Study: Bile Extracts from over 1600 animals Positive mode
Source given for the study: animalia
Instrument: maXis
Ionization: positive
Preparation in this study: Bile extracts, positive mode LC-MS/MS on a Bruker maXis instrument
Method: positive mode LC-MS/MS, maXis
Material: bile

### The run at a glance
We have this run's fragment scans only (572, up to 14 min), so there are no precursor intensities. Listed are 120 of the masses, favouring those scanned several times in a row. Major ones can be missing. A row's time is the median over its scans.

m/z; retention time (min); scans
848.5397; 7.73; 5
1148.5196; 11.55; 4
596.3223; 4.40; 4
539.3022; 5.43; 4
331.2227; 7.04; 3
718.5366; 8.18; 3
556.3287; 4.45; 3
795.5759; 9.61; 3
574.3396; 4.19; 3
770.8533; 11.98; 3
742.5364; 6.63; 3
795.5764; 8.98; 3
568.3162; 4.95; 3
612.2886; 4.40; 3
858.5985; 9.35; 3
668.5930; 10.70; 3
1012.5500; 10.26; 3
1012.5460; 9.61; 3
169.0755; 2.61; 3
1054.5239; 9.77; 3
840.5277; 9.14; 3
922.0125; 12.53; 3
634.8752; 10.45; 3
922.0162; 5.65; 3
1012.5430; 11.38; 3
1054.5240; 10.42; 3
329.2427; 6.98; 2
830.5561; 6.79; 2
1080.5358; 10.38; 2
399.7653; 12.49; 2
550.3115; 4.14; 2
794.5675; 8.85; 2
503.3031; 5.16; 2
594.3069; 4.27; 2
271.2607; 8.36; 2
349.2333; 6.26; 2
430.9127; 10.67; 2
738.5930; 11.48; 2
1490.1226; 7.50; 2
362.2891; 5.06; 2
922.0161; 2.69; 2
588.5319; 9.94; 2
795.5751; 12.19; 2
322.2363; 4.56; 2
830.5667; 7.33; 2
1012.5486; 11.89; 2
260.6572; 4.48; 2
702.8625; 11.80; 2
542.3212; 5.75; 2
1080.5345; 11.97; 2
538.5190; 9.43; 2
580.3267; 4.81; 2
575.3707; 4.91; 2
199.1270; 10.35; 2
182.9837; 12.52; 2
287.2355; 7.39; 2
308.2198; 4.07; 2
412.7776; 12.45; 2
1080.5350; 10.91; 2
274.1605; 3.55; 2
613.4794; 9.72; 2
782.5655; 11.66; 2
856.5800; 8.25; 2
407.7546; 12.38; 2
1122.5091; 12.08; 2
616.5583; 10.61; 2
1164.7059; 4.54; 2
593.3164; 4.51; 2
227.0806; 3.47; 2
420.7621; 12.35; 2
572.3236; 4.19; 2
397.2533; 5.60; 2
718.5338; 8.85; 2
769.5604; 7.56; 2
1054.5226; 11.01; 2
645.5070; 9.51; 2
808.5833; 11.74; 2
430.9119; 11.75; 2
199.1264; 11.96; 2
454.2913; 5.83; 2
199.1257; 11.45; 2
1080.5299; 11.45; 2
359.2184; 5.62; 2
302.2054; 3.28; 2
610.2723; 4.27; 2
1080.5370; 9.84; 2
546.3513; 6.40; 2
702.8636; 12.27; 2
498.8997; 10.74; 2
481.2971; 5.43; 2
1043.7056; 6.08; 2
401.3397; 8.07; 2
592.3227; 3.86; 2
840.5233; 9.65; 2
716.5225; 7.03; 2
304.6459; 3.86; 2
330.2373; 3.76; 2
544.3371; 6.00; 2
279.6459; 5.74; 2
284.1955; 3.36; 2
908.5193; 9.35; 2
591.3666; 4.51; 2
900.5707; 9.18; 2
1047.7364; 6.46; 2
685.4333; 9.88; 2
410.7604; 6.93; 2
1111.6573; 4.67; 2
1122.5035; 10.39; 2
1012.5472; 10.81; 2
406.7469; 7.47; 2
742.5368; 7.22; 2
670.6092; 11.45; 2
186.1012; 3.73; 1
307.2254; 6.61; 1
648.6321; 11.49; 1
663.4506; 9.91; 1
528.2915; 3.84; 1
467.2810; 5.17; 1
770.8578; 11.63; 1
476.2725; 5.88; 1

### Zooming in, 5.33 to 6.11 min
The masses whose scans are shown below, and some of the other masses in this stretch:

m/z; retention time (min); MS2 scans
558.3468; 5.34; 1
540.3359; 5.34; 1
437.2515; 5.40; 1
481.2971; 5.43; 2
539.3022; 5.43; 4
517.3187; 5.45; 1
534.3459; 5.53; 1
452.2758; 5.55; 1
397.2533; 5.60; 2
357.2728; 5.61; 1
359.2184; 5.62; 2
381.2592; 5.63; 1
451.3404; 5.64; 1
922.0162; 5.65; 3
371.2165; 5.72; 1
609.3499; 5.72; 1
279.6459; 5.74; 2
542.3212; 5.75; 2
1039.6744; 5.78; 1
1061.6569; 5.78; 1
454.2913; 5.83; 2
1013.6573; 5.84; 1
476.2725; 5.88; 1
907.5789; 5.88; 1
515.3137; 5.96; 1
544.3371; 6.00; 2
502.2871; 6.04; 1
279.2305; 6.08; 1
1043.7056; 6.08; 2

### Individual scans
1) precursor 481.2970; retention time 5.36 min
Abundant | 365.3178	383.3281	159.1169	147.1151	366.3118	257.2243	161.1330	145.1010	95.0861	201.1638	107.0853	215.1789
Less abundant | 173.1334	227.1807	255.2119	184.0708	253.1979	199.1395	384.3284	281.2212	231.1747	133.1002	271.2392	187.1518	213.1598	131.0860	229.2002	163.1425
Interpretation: Fragment formulas: 383.3281 C27H43O+, 257.2243 C19H29+, 159.1169 C12H15+, 147.1151 C11H15+. C27H45O5S+; most likely C27H48O7S as [M+H-2H2O]+. No structure assigned. Likely class: Steroids and steroid derivatives.

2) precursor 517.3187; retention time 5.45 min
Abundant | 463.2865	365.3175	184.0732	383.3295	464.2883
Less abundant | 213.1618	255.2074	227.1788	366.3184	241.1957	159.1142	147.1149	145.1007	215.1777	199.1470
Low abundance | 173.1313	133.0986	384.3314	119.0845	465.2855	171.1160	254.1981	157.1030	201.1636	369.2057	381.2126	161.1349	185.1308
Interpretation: Comes out with scan 1, and together they fit one molecule, C27H48O7S, as [M+H-2H2O]+ there and [M+H]+ here. Without that clue: Precursor loses 3 H2O to 463.2865. Small ions: 173.1313 C13H17+, 171.1160 C13H15+, 145.1007 C11H13+, 119.0845 C9H11+. No confident formula. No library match.

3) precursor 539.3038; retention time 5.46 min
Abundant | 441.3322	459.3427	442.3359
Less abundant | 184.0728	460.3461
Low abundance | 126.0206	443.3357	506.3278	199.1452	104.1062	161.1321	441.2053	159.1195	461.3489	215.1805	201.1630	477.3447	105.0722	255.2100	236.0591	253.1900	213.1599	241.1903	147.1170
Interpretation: Assigned product ions: 459.3427 C27H48NaO4+, 441.3322 C27H46NaO3+. C27H48NaO7S+; most likely C27H48O7S as [M+Na]+. No structure assigned. Likely class: Steroids and steroid derivatives.

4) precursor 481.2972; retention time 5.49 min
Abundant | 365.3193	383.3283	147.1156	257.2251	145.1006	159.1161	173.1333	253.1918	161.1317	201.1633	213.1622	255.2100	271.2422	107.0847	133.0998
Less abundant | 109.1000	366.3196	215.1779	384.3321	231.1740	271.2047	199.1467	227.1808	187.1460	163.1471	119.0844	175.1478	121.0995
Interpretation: Peaks explained: 383.3283 C27H43O+, 365.3193 C24H45S+. Level 3: related to the [M+H-H2O]+ ion of CARP toxin, CC(CCCC(CO)COS(=O)(=O)O)C1CCC2C3C(O)CC4CC(O)CCC4(C)C3CC(O)C12C, with -H2O2 (-34.0055 Da). 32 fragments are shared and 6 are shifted. That gives C27H45O5S+. The scaffold is a hypothesis.

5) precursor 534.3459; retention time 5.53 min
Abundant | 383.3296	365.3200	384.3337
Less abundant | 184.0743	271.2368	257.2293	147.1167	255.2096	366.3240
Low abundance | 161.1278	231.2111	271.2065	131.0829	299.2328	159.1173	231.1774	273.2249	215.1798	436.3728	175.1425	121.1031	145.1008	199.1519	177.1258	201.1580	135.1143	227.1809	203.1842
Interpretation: Best ion formula, uncertain: C27H52NO7S+. This ion alone may not settle the call.

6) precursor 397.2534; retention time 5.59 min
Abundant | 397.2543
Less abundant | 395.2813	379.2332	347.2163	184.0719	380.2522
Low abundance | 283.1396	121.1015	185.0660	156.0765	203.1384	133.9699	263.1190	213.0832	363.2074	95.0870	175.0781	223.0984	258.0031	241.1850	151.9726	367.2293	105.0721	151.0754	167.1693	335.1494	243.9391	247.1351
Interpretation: Small ions: 151.0754 C9H11O2+, 121.1015 C9H13+. No confident formula. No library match.

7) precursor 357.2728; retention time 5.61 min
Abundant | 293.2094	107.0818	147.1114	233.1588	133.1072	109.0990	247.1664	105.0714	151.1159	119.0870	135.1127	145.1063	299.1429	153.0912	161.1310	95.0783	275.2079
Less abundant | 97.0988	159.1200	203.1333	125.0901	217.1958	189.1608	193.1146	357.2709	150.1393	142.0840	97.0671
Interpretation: Small ions: 161.1310 C12H17+, 147.1114 C6H15N2O2+, 145.1063 C5H13N4O+. Tentative formulas, best first: C19H37N2O4+ 0.09. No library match.

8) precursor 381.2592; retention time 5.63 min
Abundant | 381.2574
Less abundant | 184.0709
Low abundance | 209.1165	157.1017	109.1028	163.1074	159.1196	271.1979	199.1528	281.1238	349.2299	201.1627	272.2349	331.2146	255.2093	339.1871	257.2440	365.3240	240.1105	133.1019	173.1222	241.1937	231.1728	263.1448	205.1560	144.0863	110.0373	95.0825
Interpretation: Precursor loses CH4O to 349.2299. No confident formula. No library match.

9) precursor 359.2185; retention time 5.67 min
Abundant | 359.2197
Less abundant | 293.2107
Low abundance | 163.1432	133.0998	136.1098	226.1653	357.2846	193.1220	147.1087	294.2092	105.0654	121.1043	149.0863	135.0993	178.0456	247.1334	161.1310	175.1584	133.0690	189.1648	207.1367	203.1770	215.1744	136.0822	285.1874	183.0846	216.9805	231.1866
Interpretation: Best ion formula, uncertain: C20H32NaO4+. This scan alone may not settle the call.

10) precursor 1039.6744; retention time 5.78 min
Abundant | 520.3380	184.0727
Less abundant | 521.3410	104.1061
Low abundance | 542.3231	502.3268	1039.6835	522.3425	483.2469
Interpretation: Best ion formula, uncertain: C52H101N2O14P2+. Much of the strong signal is not assigned to this ion.

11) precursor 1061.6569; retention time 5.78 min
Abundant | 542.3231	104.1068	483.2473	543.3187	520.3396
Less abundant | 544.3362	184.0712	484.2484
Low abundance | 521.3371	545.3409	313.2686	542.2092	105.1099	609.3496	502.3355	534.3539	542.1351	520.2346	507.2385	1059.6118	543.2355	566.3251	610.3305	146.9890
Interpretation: Best ion formula, uncertain: C52H100N2NaO14P2+. Much of the strong signal is not assigned to this ion.

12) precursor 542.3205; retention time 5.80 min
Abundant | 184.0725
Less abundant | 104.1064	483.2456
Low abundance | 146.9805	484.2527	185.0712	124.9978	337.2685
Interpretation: Precursor loses C3H9N to 483.2456. Best ion formula, uncertain: C26H50NNaO7P+. Likely class: Glycerophospholipids.

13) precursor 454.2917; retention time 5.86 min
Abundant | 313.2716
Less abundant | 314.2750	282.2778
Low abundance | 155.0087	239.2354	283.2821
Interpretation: Fragments: 313.2716 C19H37O3+, 282.2778 C18H36NO+. Fragments are those of a lysophosphatidylethanolamine. Mass fits LPE 16:0, C21H44NO7P, as [M+H]+. The spectrum gives chain length, not branching or attachment site.

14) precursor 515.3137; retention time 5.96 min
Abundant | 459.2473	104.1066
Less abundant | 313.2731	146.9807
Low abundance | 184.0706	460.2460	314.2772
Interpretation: Precursor loses C4H8 to 459.2473. Small ions: 104.1066 C5H14NO+. Commonly read as 104.1066 (choline), though other structures fit. No confident formula. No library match.

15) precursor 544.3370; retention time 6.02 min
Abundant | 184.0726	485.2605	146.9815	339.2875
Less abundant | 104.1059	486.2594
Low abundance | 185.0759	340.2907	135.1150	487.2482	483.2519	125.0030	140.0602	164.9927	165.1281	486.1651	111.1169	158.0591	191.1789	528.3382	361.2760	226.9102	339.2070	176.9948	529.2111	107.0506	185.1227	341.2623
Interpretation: The ion is C26H52NNaO7P+. Likely class: Glycerophospholipids.

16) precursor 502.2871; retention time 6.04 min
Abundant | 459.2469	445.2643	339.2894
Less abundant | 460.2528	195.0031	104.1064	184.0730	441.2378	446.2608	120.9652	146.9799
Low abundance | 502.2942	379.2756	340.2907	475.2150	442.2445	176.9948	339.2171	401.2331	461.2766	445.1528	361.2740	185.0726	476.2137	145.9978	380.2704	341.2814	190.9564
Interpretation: C23H46NNaO7P+; most likely C23H46NO7P as [M+Na]+. No structure assigned. Likely class: Glycerophospholipids.

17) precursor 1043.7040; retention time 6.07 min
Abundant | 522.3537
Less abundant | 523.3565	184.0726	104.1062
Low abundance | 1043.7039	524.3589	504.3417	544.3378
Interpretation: The ion is C52H105N2O14P2+. Much of the strong signal is not assigned to this ion.

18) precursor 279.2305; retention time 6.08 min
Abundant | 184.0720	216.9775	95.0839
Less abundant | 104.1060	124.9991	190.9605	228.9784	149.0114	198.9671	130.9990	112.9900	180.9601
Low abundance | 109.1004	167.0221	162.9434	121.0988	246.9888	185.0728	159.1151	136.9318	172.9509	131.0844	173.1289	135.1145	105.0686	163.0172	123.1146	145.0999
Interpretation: Small ions: 109.1004 C8H13+. No confident formula. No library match.

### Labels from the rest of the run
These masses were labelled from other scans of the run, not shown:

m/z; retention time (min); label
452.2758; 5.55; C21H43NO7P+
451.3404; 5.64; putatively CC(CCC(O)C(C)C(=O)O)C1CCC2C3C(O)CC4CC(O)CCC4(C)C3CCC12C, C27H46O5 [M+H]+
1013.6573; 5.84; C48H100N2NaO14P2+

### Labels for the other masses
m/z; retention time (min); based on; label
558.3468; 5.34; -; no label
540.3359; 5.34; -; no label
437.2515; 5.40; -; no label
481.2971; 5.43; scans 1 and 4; probably C27H48O7S [M+H-2H2O]+
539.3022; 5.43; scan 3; probably C27H48O7S [M+Na]+
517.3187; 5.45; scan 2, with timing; probably [M+H]+ of the molecule that gives 539.3022 (C27H48O7S)
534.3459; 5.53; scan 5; tentatively C27H52NO7S+
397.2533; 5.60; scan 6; no label
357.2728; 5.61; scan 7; no label
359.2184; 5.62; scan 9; tentatively C20H32NaO4+
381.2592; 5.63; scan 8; no label
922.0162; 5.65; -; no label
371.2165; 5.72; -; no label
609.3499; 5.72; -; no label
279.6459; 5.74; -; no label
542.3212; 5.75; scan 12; tentatively C26H50NNaO7P+
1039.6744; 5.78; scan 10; tentatively C52H101N2O14P2+ (the spectrum may be mixed)
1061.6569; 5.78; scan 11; tentatively C52H100N2NaO14P2+ (the spectrum may be mixed)
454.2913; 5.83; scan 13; LPE 16:0, C21H44NO7P [M+H]+
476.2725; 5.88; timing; probably [M+Na]+ of the molecule that gives 454.2913 (LPE 16:0)
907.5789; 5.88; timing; probably [2M+H]+ of the molecule that gives 454.2913 (LPE 16:0)
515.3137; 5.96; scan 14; no label
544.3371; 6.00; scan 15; C26H52NNaO7P+
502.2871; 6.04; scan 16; probably C23H46NO7P [M+Na]+
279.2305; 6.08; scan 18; no label
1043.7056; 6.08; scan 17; probably C52H105N2O14P2+ (the spectrum may be mixed)

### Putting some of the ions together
- At 5.43 min, 2 masses probably come from one molecule, C27H48O7S: 539.3022 [M+Na]+ and 517.3187 [M+H]+.
- At 5.83 min, 3 masses probably come from one molecule, LPE 16:0 (C21H44NO7P): 454.2913 [M+H]+, 476.2725 [M+Na]+ and 907.5789 [2M+H]+.